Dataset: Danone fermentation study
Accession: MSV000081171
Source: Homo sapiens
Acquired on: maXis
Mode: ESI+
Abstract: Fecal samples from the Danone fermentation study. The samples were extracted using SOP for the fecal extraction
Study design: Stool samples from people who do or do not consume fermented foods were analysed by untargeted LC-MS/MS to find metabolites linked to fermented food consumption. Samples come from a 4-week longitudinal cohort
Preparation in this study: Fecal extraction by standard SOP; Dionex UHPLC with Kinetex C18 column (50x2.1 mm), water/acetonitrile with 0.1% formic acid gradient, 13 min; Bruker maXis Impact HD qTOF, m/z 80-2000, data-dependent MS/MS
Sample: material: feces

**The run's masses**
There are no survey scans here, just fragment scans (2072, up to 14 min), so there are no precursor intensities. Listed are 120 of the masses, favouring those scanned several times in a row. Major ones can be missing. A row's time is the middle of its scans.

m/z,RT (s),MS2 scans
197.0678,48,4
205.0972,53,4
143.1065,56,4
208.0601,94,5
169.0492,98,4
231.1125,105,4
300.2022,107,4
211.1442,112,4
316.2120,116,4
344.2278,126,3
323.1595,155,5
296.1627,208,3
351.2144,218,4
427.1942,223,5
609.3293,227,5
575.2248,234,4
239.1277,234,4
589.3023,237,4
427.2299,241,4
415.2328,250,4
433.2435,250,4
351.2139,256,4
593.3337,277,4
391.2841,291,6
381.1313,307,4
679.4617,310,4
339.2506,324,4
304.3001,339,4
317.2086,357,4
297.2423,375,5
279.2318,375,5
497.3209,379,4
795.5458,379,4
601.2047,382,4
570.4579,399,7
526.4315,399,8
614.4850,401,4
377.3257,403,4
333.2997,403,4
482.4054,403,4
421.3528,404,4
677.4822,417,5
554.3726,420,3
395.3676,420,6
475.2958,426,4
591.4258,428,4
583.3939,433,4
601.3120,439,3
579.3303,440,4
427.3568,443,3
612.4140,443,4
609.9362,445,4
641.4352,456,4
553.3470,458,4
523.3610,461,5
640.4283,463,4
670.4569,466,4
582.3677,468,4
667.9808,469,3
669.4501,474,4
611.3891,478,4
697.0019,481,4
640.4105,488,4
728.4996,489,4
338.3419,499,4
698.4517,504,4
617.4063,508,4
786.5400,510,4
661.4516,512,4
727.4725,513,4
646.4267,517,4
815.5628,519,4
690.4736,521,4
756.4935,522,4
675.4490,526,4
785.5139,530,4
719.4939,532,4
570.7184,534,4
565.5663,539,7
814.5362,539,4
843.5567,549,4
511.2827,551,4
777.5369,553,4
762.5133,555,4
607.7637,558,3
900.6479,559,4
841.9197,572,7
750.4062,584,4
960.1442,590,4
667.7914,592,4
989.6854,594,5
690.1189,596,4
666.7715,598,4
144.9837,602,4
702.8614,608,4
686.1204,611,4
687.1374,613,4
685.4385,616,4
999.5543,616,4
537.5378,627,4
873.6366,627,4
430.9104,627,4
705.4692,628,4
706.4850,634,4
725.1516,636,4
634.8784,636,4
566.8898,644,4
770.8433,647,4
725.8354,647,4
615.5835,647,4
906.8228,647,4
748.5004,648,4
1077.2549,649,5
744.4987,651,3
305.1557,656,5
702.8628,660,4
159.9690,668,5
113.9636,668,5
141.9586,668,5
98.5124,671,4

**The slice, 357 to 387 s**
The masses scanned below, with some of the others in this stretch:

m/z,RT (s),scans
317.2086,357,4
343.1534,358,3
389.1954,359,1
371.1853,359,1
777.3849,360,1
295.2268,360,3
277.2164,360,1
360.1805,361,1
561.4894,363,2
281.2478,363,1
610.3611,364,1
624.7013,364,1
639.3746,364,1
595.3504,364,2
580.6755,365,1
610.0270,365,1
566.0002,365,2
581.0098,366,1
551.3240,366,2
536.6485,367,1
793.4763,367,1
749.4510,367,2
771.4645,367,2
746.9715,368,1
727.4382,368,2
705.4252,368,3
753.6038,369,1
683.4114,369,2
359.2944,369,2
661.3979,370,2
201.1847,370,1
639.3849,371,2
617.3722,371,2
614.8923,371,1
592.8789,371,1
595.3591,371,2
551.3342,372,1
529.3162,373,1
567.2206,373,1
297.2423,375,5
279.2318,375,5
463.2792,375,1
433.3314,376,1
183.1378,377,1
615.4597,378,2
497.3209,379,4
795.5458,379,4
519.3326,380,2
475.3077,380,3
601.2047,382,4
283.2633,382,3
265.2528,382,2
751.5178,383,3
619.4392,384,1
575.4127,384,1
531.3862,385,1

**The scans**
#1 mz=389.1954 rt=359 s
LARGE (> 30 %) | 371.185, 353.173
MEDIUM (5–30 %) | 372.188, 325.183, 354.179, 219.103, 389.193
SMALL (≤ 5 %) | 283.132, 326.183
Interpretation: C22H29O6+; most likely C22H28O6 as [M+H]+. No structure assigned.
Annotated peaks: 219.103: C13H15O3+ | 283.132: C18H19O3+ | 353.173: C22H25O4+ loss of 2 H2O | 371.185: C22H27O5+ loss of H2O | 389.193: C22H29O6+ precursor
Possible structures for C22H28O6 [M+H]+ (probability): 7% C=C(C)C1CCC(C)=CC1c1c(O)cc(CCCCC(=O)O)c(C(=O)O)c1O | 4% CCCCCc1cc2c(c(O)c1C(=O)O)C1C=C(C(=O)O)CCC1C(C)(C)O2 (in silico) | 3% C=C(C)C1CCC(C(=O)O)=CC1c1c(O)cc(CCCCC)c(C(=O)O)c1O (in silico) | 86% something else

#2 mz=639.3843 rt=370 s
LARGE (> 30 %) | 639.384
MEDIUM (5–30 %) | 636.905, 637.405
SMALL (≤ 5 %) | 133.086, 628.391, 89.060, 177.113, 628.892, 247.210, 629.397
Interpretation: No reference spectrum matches. No formula scored well. Low-mass fragments fit 89.060 C4H9O2+.

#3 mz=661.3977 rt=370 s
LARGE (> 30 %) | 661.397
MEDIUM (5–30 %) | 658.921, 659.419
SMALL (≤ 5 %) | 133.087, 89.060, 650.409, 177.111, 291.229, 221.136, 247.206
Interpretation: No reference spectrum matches. No formula scored well. Low-mass fragments fit 89.060 C4H9O2+. Commonly read as 89.060 (polyethylene glycol unit), though other structures fit.

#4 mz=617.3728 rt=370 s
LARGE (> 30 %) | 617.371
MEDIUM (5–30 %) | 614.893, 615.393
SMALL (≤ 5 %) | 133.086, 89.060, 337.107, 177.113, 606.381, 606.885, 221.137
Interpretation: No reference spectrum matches. No formula scored well. Low-mass fragments fit 133.086 C6H13O3+, 89.060 C4H9O2+. Commonly read as 133.086 (polyethylene glycol unit), 89.060 (polyethylene glycol unit), though other structures fit.

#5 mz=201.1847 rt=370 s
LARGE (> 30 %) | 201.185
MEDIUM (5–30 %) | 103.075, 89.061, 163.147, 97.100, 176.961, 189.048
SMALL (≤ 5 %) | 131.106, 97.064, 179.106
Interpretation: [M+H]+ of C12H24O2; a weak lead is Dodecanoic acid, CCCCCCCCCCCC(=O)O or something close to it.

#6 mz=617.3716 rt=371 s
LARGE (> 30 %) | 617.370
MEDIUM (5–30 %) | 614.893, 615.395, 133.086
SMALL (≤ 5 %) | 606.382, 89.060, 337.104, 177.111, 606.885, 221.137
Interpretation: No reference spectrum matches. No formula scored well. Low-mass fragments fit 89.060 C4H9O2+. Commonly read as 89.060 (polyethylene glycol unit), though other structures fit.

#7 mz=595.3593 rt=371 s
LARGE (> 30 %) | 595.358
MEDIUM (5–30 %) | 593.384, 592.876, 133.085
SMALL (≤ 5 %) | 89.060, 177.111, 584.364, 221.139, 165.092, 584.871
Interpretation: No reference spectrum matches. No formula scored well. Low-mass fragments fit 89.060 C4H9O2+. Commonly read as 89.060 (polyethylene glycol unit), though other structures fit.

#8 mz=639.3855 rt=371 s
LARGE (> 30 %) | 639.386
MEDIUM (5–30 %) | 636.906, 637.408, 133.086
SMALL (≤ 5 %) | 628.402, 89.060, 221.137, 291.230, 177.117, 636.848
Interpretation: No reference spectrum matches. No formula scored well. Low-mass fragments fit 133.086 C6H13O3+, 89.060 C4H9O2+. Commonly read as 133.086 (polyethylene glycol unit), 89.060 (polyethylene glycol unit), though other structures fit.

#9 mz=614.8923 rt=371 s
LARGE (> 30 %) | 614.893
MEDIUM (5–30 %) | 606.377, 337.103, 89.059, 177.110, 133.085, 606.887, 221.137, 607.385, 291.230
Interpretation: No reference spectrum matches. No formula scored well. Low-mass fragments fit 89.059 C4H9O2+. Commonly read as 89.059 (polyethylene glycol unit), though other structures fit.

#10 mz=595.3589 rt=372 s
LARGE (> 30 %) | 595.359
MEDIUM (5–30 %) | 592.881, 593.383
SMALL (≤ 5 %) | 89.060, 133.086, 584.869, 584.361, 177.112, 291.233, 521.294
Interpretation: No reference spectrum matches. No formula scored well. Low-mass fragments fit 89.060 C4H9O2+. Commonly read as 89.060 (polyethylene glycol unit), though other structures fit.

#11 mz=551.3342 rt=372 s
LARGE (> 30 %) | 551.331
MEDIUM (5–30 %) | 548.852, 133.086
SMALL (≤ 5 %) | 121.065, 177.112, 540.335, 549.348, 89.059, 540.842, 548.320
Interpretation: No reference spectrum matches. No formula scored well. Low-mass fragments fit 133.086 C6H13O3+, 89.059 C4H9O2+. Commonly read as 133.086 (polyethylene glycol unit), 89.059 (polyethylene glycol unit), though other structures fit.

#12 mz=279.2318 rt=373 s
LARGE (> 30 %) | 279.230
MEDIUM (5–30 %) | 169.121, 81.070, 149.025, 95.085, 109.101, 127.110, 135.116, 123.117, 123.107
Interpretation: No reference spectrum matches. No formula scored well. Low-mass fragments fit 135.116 C10H15+, 123.117 C9H15+, 109.101 C8H13+, 81.070 C6H9+.

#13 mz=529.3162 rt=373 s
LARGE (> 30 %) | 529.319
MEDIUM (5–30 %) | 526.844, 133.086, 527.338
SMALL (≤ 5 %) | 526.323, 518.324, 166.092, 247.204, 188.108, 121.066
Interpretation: Best ion formula, uncertain: C31H45O7+. A better scan would help confirm this.

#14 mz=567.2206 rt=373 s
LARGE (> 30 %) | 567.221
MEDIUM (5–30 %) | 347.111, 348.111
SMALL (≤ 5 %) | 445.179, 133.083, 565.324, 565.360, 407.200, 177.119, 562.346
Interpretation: Best ion formula, uncertain: C29H36NaO10+. A better scan would help confirm this.

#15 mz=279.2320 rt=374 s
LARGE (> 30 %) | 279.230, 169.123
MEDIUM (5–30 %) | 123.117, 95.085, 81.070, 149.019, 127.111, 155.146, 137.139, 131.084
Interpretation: The ion is C18H31O2+.

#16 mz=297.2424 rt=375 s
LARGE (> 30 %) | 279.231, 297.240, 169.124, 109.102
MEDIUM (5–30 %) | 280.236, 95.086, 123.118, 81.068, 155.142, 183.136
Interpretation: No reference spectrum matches. No formula scored well. Precursor loses H2O to 279.231. Low-mass fragments fit 109.102 C8H13+, 95.086 C7H11+.

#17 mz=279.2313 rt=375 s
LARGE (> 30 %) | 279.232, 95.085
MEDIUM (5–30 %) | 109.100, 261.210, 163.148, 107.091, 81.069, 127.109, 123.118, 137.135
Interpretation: The ion is C18H31O2+.

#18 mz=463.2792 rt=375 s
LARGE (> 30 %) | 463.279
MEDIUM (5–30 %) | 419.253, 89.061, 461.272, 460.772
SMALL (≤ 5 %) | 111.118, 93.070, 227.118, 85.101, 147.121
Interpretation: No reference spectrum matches. No formula scored well. Low-mass fragments fit 111.118 C8H15+, 93.070 C7H9+, 85.101 C6H13+.

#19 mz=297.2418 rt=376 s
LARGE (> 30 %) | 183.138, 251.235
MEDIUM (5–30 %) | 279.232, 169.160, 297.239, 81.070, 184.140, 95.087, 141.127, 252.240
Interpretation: Best ion formula, uncertain: C18H33O3+. A better scan would help confirm this.
Annotated peaks: 81.070: C6H9+ | 141.127: C9H17O+ | 169.160: C11H21O+ | 183.138: C11H19O2+ | 279.232: C18H31O2+ loss of H2O

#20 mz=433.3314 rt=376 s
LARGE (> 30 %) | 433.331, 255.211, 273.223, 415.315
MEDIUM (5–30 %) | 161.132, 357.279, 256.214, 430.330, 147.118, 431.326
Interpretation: The ion is C27H45O4+.

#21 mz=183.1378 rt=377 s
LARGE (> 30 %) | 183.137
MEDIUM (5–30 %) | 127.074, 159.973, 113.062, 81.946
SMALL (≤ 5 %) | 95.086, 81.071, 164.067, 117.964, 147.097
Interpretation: Best ion formula, uncertain: C11H19O2+.

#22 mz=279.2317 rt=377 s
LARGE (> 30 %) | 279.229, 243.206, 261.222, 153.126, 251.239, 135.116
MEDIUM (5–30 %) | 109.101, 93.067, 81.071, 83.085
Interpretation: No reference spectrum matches. No formula scored well. Precursor loses H2O to 261.222. Low-mass fragments fit 135.116 C10H15+, 109.101 C8H13+, 83.085 C6H11+.

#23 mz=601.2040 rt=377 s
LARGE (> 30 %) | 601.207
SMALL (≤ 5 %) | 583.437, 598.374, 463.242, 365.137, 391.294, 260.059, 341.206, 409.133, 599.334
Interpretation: Best ion formula, uncertain: C32H34NaO10+. A better scan would help confirm this.

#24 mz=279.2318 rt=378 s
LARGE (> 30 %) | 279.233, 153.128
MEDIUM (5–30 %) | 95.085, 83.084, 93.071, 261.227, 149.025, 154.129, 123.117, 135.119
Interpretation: The ion is C18H31O2+.

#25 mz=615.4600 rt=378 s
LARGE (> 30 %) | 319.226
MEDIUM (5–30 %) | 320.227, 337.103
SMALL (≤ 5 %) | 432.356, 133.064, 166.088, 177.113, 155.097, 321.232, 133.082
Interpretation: The ion is C36H64NaO6+. A better scan would help confirm this.

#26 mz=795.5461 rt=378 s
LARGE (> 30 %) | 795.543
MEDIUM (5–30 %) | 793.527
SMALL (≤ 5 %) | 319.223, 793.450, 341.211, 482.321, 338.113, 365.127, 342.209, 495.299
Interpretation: Best ion formula, uncertain: C39H80NaO14+. Another ion of the same compound would help confirm this.

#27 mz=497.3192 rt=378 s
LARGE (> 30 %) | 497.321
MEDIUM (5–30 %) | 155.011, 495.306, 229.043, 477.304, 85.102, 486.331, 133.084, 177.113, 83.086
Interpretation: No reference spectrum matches. No formula scored well. Low-mass fragments fit 85.102 C6H13+, 83.086 C6H11+.

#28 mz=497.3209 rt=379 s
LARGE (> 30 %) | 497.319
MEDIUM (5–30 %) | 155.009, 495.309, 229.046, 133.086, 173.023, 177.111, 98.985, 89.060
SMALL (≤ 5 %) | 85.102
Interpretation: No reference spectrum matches. No formula scored well. Low-mass fragments fit 89.060 C4H9O2+. Commonly read as 89.060 (polyethylene glycol unit), though other structures fit.

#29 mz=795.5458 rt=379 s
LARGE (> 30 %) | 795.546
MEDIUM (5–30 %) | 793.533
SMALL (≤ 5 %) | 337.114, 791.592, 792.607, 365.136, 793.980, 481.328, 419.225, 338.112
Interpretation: Best ion formula, uncertain: C39H80NaO14+. Another ion of the same compound would help confirm this.

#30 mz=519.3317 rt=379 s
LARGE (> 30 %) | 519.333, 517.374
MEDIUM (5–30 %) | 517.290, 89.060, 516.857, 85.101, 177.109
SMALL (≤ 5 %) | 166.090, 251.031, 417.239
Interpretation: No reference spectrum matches. No formula scored well. Low-mass fragments fit 89.060 C4H9O2+, 85.101 C6H13+.

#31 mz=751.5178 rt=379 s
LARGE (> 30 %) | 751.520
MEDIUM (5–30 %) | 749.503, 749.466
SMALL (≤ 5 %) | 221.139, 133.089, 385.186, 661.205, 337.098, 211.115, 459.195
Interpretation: Best ion formula, uncertain: C37H76NaO13+. Another ion of the same compound would help confirm this.

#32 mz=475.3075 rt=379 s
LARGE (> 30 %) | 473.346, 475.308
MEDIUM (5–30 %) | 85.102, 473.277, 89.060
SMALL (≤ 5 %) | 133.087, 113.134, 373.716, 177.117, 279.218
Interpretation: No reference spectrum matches. No formula scored well. Low-mass fragments fit 89.060 C4H9O2+, 85.102 C6H13+.

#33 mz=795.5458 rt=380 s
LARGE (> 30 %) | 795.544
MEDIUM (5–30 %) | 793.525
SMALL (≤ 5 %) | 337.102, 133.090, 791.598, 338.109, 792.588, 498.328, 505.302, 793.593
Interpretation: Best ion formula, uncertain: C39H80NaO14+. Another ion of the same compound would help confirm this.

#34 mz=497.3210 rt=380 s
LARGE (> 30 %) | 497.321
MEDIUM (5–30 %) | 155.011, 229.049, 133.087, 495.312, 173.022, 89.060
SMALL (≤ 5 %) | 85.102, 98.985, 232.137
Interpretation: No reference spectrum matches. Tentative formulas, best first: C24H50O8P+ 0.15. Low-mass fragments fit 133.087 C6H13O3+, 89.060 C4H9O2+, 85.102 C6H13+. Commonly read as 133.087 (polyethylene glycol unit), 89.060 (polyethylene glycol unit), though other structures fit.

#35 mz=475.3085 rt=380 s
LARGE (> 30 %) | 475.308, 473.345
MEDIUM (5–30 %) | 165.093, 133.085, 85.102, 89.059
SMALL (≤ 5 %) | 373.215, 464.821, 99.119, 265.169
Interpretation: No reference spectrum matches. No formula scored well. Low-mass fragments fit 89.059 C4H9O2+, 85.102 C6H13+.

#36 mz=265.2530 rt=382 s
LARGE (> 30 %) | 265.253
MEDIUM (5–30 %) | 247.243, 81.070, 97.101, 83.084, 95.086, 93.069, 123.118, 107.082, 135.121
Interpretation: The ion is C18H33O+. A better scan would help confirm this.

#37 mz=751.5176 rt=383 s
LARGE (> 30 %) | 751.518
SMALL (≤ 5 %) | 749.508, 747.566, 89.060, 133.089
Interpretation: The ion is C37H76NaO13+. Another ion of the same compound would help confirm this.

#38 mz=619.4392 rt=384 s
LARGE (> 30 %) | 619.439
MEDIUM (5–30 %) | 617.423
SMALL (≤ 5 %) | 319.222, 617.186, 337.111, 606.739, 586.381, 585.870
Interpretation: Best ion formula, uncertain: C31H64NaO10+. Another ion of the same compound would help confirm this.

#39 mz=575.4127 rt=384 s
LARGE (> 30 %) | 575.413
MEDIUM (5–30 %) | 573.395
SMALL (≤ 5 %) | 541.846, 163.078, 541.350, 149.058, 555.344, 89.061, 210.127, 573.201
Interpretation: The ion is C29H60NaO9+. Another ion of the same compound would help confirm this.

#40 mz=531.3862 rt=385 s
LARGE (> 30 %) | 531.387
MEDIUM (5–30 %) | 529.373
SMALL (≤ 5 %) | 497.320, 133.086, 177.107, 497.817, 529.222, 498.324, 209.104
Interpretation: Best ion formula, uncertain: C27H56NaO8+. Another ion of the same compound would help confirm this.

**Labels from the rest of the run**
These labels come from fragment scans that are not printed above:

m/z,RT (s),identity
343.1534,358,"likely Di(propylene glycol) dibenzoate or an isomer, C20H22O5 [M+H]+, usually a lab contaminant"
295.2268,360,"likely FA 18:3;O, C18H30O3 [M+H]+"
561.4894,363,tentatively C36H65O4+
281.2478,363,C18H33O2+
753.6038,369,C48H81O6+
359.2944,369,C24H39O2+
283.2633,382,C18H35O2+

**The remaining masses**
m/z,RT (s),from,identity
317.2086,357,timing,probably [M+Na]+ of the molecule that gives 295.2268 (likely FA 18:3;O)
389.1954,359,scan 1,probably C22H28O6 [M+H]+
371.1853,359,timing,probably [M+H-H2O]+ of the molecule that gives 389.1954 (C22H28O6)
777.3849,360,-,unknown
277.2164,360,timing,probably [M+H-H2O]+ of the molecule that gives 295.2268 (likely FA 18:3;O)
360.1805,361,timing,"probably [M+NH4]+ of the molecule that gives 343.1534 (likely Di(propylene glycol) dibenzoate or an isomer), usually a lab contaminant"
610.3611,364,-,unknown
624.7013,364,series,"probably an ethoxylated polymer, one of a series with steps of C2H4O"
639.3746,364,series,"probably an ethoxylated polymer, one of a series with steps of C2H4O"
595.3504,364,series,"probably an ethoxylated polymer, one of a series with steps of C2H4O"
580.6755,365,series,"probably an ethoxylated polymer, one of a series with steps of C2H4O"
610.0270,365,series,"probably an ethoxylated polymer, one of a series with steps of C2H4O"
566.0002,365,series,"probably an ethoxylated polymer, one of a series with steps of C2H4O"
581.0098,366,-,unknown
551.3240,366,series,"probably an ethoxylated polymer, one of a series with steps of C2H4O"
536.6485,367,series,"probably an ethoxylated polymer, one of a series with steps of C2H4O"
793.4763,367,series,"probably an ethoxylated polymer, one of a series with steps of C2H4O"
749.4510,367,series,"probably an ethoxylated polymer, one of a series with steps of C2H4O"
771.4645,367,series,"probably an ethoxylated polymer, one of a series with steps of C2H4O"
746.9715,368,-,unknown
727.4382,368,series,"probably an ethoxylated polymer, one of a series with steps of C2H4O"
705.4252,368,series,"probably an ethoxylated polymer, one of a series with steps of C2H4O"
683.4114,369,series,"probably an ethoxylated polymer, one of a series with steps of C2H4O"
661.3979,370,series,"probably an ethoxylated polymer, one of a series with steps of C2H4O"
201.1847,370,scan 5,"tentatively Dodecanoic acid or an isomer, C12H24O2 [M+H]+"
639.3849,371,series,"probably an ethoxylated polymer, one of a series with steps of C2H4O"
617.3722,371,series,"probably an ethoxylated polymer, one of a series with steps of C2H4O"
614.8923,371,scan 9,unknown
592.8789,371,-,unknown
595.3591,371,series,"probably an ethoxylated polymer, one of a series with steps of C2H4O"
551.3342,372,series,"probably an ethoxylated polymer, one of a series with steps of C2H4O"
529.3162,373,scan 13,tentatively C31H45O7+
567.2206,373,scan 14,tentatively C29H36NaO10+
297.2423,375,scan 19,tentatively C18H33O3+
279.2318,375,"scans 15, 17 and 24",probably C18H31O2+
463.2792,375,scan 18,unknown
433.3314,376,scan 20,probably C27H45O4+
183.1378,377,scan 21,tentatively C11H19O2+
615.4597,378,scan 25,probably C36H64NaO6+
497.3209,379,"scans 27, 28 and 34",unknown
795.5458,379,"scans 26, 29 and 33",tentatively C39H80NaO14+
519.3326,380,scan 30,unknown
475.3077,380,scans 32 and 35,unknown
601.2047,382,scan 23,tentatively C32H34NaO10+
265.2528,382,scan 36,probably C18H33O+
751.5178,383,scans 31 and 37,tentatively C37H76NaO13+
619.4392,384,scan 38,tentatively C31H64NaO10+
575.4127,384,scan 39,probably C29H60NaO9+
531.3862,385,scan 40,tentatively C27H56NaO8+

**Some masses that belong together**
- At 358 s, 2 masses probably come from one molecule, likely Di(propylene glycol) dibenzoate or an isomer (C20H22O5), usually a lab contaminant: 343.1534 [M+H]+ and 360.1805 [M+NH4]+.
- At 359 s, 2 masses probably come from one molecule, C22H28O6: 389.1954 [M+H]+ and 371.1853 [M+H-H2O]+.
- At 360 s, 3 masses probably come from one molecule, likely FA 18:3;O (C18H30O3): 295.2268 [M+H]+, 317.2086 [M+Na]+ and 277.2164 [M+H-H2O]+.